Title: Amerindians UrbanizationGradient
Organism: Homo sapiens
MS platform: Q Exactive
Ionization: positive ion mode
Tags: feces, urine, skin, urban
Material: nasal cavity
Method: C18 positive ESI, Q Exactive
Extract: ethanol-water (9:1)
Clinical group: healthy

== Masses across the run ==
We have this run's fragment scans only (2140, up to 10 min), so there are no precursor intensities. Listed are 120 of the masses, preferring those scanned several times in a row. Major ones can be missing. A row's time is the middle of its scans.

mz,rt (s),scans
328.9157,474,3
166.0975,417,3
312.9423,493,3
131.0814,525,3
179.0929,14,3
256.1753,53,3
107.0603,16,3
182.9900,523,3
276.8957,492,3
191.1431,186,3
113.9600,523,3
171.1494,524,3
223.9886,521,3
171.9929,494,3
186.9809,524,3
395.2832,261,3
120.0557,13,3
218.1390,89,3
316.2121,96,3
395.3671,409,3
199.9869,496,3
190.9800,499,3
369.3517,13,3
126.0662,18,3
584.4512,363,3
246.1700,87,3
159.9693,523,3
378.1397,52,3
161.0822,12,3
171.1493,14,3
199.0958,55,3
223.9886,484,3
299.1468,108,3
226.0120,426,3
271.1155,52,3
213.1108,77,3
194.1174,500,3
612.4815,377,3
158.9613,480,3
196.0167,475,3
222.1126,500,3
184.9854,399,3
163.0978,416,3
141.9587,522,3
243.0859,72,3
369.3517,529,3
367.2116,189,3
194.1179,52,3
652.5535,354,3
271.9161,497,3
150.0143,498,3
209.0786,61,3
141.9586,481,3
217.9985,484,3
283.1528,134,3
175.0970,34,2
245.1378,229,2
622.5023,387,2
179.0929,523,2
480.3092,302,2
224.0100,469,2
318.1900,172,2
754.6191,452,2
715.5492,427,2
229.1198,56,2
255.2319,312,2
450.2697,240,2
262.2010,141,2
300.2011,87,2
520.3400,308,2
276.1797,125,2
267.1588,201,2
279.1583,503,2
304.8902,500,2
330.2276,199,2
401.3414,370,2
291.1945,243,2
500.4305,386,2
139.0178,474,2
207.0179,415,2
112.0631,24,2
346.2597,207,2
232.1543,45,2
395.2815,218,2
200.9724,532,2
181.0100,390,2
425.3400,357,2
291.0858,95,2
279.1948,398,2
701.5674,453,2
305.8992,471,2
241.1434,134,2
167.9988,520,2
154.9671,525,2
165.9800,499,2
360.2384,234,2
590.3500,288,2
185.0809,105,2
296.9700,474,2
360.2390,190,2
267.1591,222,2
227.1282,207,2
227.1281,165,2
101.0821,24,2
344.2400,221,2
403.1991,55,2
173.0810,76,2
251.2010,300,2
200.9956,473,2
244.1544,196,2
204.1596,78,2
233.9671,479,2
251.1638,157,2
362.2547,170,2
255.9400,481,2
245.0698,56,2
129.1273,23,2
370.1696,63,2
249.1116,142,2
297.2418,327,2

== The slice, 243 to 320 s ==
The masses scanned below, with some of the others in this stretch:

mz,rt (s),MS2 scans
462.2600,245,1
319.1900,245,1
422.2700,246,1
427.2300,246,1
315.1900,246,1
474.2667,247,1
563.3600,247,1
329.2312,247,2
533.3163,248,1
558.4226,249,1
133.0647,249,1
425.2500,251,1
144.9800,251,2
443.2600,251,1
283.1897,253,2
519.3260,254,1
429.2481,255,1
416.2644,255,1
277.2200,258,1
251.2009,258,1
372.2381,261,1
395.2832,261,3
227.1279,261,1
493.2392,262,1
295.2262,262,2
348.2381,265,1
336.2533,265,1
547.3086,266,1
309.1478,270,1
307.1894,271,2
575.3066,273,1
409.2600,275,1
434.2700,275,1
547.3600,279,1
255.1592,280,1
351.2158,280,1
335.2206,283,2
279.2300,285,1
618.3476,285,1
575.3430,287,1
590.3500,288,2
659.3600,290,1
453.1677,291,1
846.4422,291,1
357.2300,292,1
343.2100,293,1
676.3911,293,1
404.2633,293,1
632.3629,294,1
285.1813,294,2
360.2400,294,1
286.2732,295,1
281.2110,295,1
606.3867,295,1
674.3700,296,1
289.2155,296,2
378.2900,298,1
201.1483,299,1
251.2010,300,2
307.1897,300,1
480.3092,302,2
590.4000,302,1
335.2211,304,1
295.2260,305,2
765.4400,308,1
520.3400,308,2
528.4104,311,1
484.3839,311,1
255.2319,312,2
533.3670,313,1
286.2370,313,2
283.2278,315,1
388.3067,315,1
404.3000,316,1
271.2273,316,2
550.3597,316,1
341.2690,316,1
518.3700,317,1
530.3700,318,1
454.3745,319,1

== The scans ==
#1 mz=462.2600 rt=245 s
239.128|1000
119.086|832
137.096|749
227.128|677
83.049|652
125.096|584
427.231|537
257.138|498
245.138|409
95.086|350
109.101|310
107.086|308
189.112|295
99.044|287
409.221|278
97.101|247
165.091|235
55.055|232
Tentative formulas, best first: C24H36N3O6+ 0.53. If right, neutral C24H35N3O6, [M+H]+. Assuming C24H36N3O6+: fragments: 257.138 C13H21O5+, 245.138 C12H21O5+, 239.128 C13H19O4+, 227.128 C12H19O4+, 189.112 C9H17O4+, 165.091 C10H13O2+, 137.096 C9H13O+, 119.086 C9H11+, 109.101 C8H13+, 107.086 C8H11+, 99.044 C5H7O2+, 97.101 C7H13+, 95.086 C7H11+, 83.049 C5H7O+, 55.055 C4H7+. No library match.

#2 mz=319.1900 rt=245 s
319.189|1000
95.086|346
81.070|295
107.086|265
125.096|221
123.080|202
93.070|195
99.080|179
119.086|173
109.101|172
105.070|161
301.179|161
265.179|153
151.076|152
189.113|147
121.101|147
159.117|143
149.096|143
The ion is C19H27O4+. (p = 0.97).
Peak assignments: 319.189: C19H27O4+ (precursor) | 265.179: C16H25O3+ | 189.113: C9H17O4+ | 159.117: C12H15+ | 151.076: C9H11O2+ | 149.096: C10H13O+ | 119.086: C9H11+ | 109.101: C8H13+ | 107.086: C8H11+ | 105.070: C8H9+ | 99.080: C6H11O+ | 95.086: C7H11+ | 93.070: C7H9+ | 81.070: C6H9+

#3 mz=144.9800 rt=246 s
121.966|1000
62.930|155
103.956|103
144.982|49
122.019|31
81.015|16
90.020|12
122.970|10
Reads as inorganic or metal-containing ion. A better scan would help confirm this. (p = 0.78)

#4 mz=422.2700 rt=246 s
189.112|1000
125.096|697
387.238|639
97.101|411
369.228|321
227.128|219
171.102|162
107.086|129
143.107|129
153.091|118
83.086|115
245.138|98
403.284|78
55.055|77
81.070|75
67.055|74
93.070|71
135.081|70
Low-mass fragments fit 171.102 C9H15O3+, 143.107 C8H15O2+, 135.081 C9H11O+, 107.086 C8H11+, 97.101 C7H13+, 93.070 C7H9+, 83.086 C6H11+, 81.070 C6H9+, 67.055 C5H7+, 55.055 C4H7+. Formula: undetermined. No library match.

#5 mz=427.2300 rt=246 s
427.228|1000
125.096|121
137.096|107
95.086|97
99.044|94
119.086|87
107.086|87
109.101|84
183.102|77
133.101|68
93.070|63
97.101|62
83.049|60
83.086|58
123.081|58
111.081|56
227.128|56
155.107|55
Low-mass fragments fit 155.107 C9H15O2+, 137.096 C9H13O+, 119.086 C9H11+, 111.081 C7H11O+, 109.101 C8H13+, 107.086 C8H11+, 99.044 C5H7O2+, 97.101 C7H13+, 95.086 C7H11+, 93.070 C7H9+, 83.086 C6H11+, 83.049 C5H7O+. Tentative formulas, best first: C26H35O3S+ 0.30; C20H36NaO8+ 0.12. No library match.

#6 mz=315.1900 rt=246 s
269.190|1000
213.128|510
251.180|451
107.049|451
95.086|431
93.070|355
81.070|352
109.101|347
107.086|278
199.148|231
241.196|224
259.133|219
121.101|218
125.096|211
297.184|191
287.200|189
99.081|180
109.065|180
Low-mass fragments fit 109.101 C8H13+, 109.065 C7H9O+, 107.086 C8H11+, 107.049 C7H7O+, 99.081 C6H11O+, 95.086 C7H11+, 93.070 C7H9+, 81.070 C6H9+. Formula: undetermined. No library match.

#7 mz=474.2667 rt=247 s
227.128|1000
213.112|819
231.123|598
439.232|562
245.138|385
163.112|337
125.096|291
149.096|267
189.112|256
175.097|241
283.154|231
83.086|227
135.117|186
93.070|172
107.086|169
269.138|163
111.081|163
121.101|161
Low-mass fragments fit 163.112 C11H15O+, 149.096 C10H13O+, 135.117 C10H15+, 111.081 C7H11O+, 107.086 C8H11+, 93.070 C7H9+, 83.086 C6H11+. Formula: undetermined. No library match.

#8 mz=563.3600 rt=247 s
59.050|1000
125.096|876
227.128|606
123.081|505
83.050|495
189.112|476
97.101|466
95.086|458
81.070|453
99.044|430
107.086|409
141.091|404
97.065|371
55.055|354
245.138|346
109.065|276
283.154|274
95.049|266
Low-mass fragments fit 141.091 C8H13O2+, 109.065 C7H9O+, 107.086 C8H11+, 99.044 C5H7O2+, 97.101 C7H13+, 97.065 C6H9O+, 95.086 C7H11+, 95.049 C6H7O+, 83.050 C5H7O+, 81.070 C6H9+, 59.050 C3H7O+, 55.055 C4H7+. Tentative formulas, best first: C32H51O8+ 0.23. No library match.

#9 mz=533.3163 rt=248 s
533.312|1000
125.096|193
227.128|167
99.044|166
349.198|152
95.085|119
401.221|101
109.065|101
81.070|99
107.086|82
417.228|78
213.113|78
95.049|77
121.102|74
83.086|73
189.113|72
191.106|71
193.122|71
Low-mass fragments fit 109.065 C7H9O+, 107.086 C8H11+, 99.044 C5H7O2+, 95.085 C7H11+, 95.049 C6H7O+, 83.086 C6H11+, 81.070 C6H9+. Formula: undetermined. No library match.

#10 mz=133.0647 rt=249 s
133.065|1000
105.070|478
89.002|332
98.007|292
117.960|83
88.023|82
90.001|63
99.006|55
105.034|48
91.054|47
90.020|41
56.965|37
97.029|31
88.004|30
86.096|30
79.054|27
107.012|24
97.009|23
The ion is C9H9O+. (p = 0.99).
Peak assignments: 133.065: C9H9O+ (precursor) | 105.070: C8H9+ | 105.034: C7H5O+ | 91.054: C7H7+ | 79.054: C6H7+

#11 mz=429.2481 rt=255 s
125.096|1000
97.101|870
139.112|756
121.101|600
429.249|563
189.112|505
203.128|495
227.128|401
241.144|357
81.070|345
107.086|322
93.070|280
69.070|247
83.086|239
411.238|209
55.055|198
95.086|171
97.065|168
The ion is C22H37O8+. (p = 0.98).
Peak assignments: 429.249: C22H37O8+ (precursor) | 411.238: C22H35O7+ | 241.144: C13H21O4+ | 227.128: C12H19O4+ | 203.128: C10H19O4+ | 189.112: C9H17O4+ | 139.112: C9H15O+ | 107.086: C8H11+ | 97.101: C7H13+ | 97.065: C6H9O+ | 95.086: C7H11+ | 93.070: C7H9+ | 83.086: C6H11+ | 81.070: C6H9+ | 69.070: C5H9+ | 55.055: C4H7+

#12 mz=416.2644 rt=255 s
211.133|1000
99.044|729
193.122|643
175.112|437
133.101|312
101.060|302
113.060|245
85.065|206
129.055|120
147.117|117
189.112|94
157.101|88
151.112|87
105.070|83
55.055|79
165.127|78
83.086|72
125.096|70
Likely formula C21H34O7 ([M+NH4]+, ion C21H38NO7+). (p = 0.97).
Peak assignments: 211.133: C12H19O3+ | 193.122: C12H17O2+ | 189.112: C9H17O4+ | 175.112: C12H15O+ | 165.127: C11H17O+ | 157.101: C12H13+ | 151.112: C10H15O+ | 147.117: C11H15+ | 129.055: C6H9O3+ | 113.060: C6H9O2+ | 105.070: C8H9+ | 101.060: C5H9O2+ | 99.044: C5H7O2+ | 85.065: C5H9O+ | 83.086: C6H11+ | 55.055: C4H7+

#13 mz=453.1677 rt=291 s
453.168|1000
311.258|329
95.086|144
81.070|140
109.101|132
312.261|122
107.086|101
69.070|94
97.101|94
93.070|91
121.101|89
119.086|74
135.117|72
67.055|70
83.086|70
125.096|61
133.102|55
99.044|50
Low-mass fragments fit 135.117 C10H15+, 119.086 C9H11+, 109.101 C8H13+, 107.086 C8H11+, 99.044 C5H7O2+, 97.101 C7H13+, 95.086 C7H11+, 93.070 C7H9+, 83.086 C6H11+, 81.070 C6H9+, 69.070 C5H9+, 67.055 C5H7+. Formula: undetermined. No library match.

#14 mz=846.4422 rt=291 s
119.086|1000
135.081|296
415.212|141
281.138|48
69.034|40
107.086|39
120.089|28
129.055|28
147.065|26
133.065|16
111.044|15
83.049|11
Low-mass fragments fit 135.081 C9H11O+, 119.086 C9H11+. Formula: undetermined. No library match.

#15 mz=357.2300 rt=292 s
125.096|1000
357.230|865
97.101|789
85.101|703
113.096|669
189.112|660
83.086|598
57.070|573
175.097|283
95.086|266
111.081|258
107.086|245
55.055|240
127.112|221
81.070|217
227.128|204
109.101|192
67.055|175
Low-mass fragments fit 127.112 C8H15O+, 113.096 C7H13O+, 111.081 C7H11O+, 109.101 C8H13+, 107.086 C8H11+, 97.101 C7H13+, 95.086 C7H11+, 85.101 C6H13+, 83.086 C6H11+, 81.070 C6H9+, 67.055 C5H7+, 57.070 C4H9+, 55.055 C4H7+. Formula: undetermined. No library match.

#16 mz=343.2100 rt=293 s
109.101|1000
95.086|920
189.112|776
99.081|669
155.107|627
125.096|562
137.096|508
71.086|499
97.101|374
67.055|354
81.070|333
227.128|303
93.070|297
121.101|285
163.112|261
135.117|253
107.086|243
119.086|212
Likely formula C18H30O6 ([M+H]+, ion C18H31O6+). (p = 0.87).
Peak assignments: 227.128: C12H19O4+ | 189.112: C9H17O4+ | 163.112: C11H15O+ | 155.107: C9H15O2+ | 137.096: C9H13O+ | 135.117: C10H15+ | 119.086: C9H11+ | 109.101: C8H13+ | 107.086: C8H11+ | 99.081: C6H11O+ | 97.101: C7H13+ | 95.086: C7H11+ | 93.070: C7H9+ | 81.070: C6H9+ | 71.086: C5H11+ | 67.055: C5H7+

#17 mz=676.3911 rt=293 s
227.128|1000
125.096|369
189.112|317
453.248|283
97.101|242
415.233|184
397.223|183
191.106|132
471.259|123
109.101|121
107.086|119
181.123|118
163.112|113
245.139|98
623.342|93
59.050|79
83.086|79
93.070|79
Likely formula C33H54O13 ([M+NH4]+, ion C33H58NO13+). A better scan would help confirm this. (p = 0.71).
Peak assignments: 623.342: C33H51O11+ | 471.259: C24H39O9+ | 453.248: C24H37O8+ | 415.233: C21H35O8+ | 397.223: C21H33O7+ | 245.139: C12H21O5+ | 227.128: C12H19O4+ | 191.106: C12H15O2+ | 189.112: C9H17O4+ | 181.123: C11H17O2+ | 163.112: C11H15O+ | 109.101: C8H13+ | 107.086: C8H11+ | 97.101: C7H13+ | 93.070: C7H9+ | 83.086: C6H11+ | 59.050: C3H7O+

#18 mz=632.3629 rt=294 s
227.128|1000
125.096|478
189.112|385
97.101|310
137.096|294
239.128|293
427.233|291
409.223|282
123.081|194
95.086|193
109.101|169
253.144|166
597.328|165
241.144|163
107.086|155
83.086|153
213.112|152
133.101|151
Precursor loses H2O + NH3 to 597.328. Low-mass fragments fit 137.096 C9H13O+, 109.101 C8H13+, 107.086 C8H11+, 97.101 C7H13+, 95.086 C7H11+, 83.086 C6H11+. Tentative formulas, best first: C31H54NO12+ 0.47. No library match.

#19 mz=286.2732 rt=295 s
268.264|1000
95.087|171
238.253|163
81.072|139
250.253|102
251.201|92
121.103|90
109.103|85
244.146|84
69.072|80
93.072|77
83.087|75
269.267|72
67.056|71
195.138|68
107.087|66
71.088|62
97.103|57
Likely formula C17H35NO2 ([M+H]+, ion C17H36NO2+). (p = 0.81).
Peak assignments: 268.264: C17H34NO+ | 250.253: C17H32N+ | 238.253: C16H32N+

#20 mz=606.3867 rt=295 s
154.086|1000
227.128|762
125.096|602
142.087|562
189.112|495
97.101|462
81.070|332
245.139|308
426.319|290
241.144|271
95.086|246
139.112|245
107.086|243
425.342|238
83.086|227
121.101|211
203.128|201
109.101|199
Best ion formula, uncertain: C30H56NO11+. A better scan would help confirm this. (p = 0.73).
Peak assignments: 425.342: C29H45O2+ | 245.139: C12H21O5+ | 241.144: C13H21O4+ | 227.128: C12H19O4+ | 203.128: C10H19O4+ | 189.112: C9H17O4+ | 154.086: C8H12NO2+ | 139.112: C9H15O+ | 109.101: C8H13+ | 107.086: C8H11+ | 97.101: C7H13+ | 95.086: C7H11+ | 83.086: C6H11+ | 81.070: C6H9+

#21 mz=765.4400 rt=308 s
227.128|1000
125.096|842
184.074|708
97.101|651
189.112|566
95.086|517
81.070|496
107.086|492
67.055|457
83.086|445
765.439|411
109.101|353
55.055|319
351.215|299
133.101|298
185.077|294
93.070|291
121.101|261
Low-mass fragments fit 109.101 C8H13+, 107.086 C8H11+, 97.101 C7H13+, 95.086 C7H11+, 93.070 C7H9+, 83.086 C6H11+, 81.070 C6H9+, 67.055 C5H7+, 55.055 C4H7+. Formula: undetermined. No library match.

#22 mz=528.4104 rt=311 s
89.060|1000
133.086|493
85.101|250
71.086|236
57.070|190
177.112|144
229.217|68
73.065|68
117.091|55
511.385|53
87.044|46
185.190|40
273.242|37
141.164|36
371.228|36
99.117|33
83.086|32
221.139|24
Likely CCCCCCCCCCOCCOCCOCCOCCOCCOCCOCCOCCO or a close isomer (C26H54O9, [M+NH4]+). (p = 0.71).
Peak assignments: 511.385: C26H55O9+ | 229.217: C14H29O2+ | 185.190: C12H25O+ | 177.112: C8H17O4+ | 117.091: C6H13O2+ | 89.060: C4H9O2+ | 87.044: C4H7O2+ | 85.101: C6H13+ | 73.065: C4H9O+ | 71.086: C5H11+ | 57.070: C4H9+

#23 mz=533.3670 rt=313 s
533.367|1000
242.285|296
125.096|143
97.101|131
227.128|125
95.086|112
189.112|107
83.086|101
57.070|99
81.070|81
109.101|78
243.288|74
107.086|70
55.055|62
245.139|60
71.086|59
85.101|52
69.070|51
Elutes with scan 22, and together they fit one molecule, C26H54O9, as [M+NH4]+ there and [M+Na]+ here. From this scan alone: Low-mass fragments fit 109.101 C8H13+, 107.086 C8H11+, 97.101 C7H13+, 95.086 C7H11+, 85.101 C6H13+, 83.086 C6H11+, 81.070 C6H9+, 71.086 C5H11+, 69.070 C5H9+, 57.070 C4H9+, 55.055 C4H7+. Formula: undetermined. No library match.

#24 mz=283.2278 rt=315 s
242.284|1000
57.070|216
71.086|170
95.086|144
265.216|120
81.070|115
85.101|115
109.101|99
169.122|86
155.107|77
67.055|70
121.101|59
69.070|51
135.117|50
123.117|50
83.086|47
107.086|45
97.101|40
The ion is C17H31O3+. A better scan would help confirm this. Some main peaks are unassigned, so the spectrum may be mixed.

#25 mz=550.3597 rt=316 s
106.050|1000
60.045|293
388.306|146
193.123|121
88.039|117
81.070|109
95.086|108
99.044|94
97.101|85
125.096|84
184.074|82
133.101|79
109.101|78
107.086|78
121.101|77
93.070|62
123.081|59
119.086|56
Precursor loses C6H10O5 to 388.306. Tentative formulas, best first: C27H52NO10+ 0.50. Assuming C27H52NO10+: assigned ions: 388.306 C21H42NO5+, 193.123 C12H17O2+, 119.086 C9H11+, 109.101 C8H13+, 107.086 C8H11+, 99.044 C5H7O2+, 97.101 C7H13+, 95.086 C7H11+, 93.070 C7H9+, 81.070 C6H9+. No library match.

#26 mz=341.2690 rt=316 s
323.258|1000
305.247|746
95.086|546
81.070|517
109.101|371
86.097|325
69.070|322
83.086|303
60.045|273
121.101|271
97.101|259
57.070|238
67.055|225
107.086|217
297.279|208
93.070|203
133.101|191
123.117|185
Precursor loses H2O to 323.258, 2 H2O to 305.247, CO2 to 297.279. Low-mass fragments fit 123.117 C9H15+, 109.101 C8H13+, 107.086 C8H11+, 97.101 C7H13+, 95.086 C7H11+, 93.070 C7H9+, 86.097 C5H12N+, 83.086 C6H11+, 81.070 C6H9+, 69.070 C5H9+, 67.055 C5H7+, 60.045 C2H6NO+, 57.070 C4H9+. Formula: undetermined. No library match.

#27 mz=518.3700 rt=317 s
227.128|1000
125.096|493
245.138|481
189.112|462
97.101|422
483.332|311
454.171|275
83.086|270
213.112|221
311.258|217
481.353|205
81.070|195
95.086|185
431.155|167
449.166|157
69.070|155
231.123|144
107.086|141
Best ion formula, uncertain: C27H52NO8+.
Peak assignments: 483.332: C27H47O7+ | 311.258: C19H35O3+ | 245.138: C12H21O5+ | 231.123: C11H19O5+ | 227.128: C12H19O4+ | 213.112: C11H17O4+ | 189.112: C9H17O4+ | 107.086: C8H11+ | 97.101: C7H13+ | 95.086: C7H11+ | 83.086: C6H11+ | 81.070: C6H9+ | 69.070: C5H9+

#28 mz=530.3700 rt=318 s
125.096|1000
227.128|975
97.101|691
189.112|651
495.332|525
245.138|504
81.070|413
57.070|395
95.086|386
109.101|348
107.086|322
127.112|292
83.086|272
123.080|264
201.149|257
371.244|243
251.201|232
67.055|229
Best ion formula, uncertain: C28H52NO8+. Another ion of the same compound would help confirm this. (p = 0.77).
Peak assignments: 495.332: C28H47O7+ | 371.244: C20H35O6+ | 251.201: C16H27O2+ | 245.138: C12H21O5+ | 227.128: C12H19O4+ | 201.149: C11H21O3+ | 189.112: C9H17O4+ | 127.112: C8H15O+ | 109.101: C8H13+ | 107.086: C8H11+ | 97.101: C7H13+ | 95.086: C7H11+ | 83.086: C6H11+ | 81.070: C6H9+ | 67.055: C5H7+ | 57.070: C4H9+

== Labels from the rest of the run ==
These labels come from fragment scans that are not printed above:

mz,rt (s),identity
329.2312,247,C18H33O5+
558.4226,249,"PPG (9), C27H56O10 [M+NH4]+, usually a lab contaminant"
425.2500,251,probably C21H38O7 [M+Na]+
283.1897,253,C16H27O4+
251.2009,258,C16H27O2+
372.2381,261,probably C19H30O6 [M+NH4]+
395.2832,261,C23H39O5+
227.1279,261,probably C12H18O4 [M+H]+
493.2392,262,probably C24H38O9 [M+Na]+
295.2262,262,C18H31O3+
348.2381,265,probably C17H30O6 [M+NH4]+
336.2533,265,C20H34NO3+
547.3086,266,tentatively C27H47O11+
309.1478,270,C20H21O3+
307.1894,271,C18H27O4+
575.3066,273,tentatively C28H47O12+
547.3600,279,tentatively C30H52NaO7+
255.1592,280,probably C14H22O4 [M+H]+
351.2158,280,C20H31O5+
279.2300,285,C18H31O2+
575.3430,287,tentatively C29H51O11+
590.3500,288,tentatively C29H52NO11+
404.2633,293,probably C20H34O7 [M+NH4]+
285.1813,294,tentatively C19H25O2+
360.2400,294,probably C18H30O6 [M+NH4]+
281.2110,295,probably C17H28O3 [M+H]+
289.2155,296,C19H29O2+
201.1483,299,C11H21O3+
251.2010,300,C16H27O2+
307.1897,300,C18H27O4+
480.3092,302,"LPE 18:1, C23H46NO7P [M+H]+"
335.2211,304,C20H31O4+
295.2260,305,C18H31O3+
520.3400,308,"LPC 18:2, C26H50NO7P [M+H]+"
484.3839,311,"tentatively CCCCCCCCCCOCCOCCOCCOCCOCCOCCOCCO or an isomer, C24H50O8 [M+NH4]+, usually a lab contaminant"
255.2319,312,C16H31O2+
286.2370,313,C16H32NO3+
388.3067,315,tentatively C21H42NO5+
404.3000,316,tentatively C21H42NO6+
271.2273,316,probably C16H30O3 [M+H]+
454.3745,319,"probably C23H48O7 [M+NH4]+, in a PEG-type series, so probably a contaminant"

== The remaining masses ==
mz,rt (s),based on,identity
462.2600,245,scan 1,no label
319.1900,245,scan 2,C19H27O4+
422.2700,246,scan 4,no label
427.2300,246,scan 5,no label
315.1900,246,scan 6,no label
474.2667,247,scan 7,no label
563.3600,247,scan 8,no label
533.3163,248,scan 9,no label
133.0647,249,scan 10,C9H9O+
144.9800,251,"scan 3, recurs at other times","probably an inorganic or metal-containing ion (perhaps background, or a peak's tail)"
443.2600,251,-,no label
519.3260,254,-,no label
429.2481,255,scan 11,C22H37O8+
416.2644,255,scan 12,probably C21H34O7 [M+NH4]+
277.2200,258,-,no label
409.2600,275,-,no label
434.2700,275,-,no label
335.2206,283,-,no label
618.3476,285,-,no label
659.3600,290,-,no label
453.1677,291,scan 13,no label
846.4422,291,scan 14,no label
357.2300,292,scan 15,no label
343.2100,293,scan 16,probably C18H30O6 [M+H]+
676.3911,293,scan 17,probably C33H54O13 [M+NH4]+
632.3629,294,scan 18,no label
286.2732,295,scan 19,probably C17H35NO2 [M+H]+
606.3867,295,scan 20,tentatively C30H56NO11+
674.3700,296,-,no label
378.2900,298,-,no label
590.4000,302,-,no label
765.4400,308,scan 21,no label
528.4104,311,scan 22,"likely CCCCCCCCCCOCCOCCOCCOCCOCCOCCOCCOCCO or an isomer, C26H54O9 [M+NH4]+, usually a lab contaminant"
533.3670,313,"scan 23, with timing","probably [M+Na]+ of the molecule that gives 528.4104 (likely CCCCCCCCCCOCCOCCOCCOCCOCCOCCOCCOCCO or an isomer), usually a lab contaminant"
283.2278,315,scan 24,probably C17H31O3+ (the spectrum may be mixed)
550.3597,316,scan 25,no label
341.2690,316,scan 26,no label
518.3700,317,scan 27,tentatively C27H52NO8+
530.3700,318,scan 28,tentatively C28H52NO8+

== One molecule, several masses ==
- At 311 s, 2 masses probably come from one molecule, likely CCCCCCCCCCOCCOCCOCCOCCOCCOCCOCCOCCO or an isomer (C26H54O9), usually a lab contaminant: 528.4104 [M+NH4]+ and 533.3670 [M+Na]+.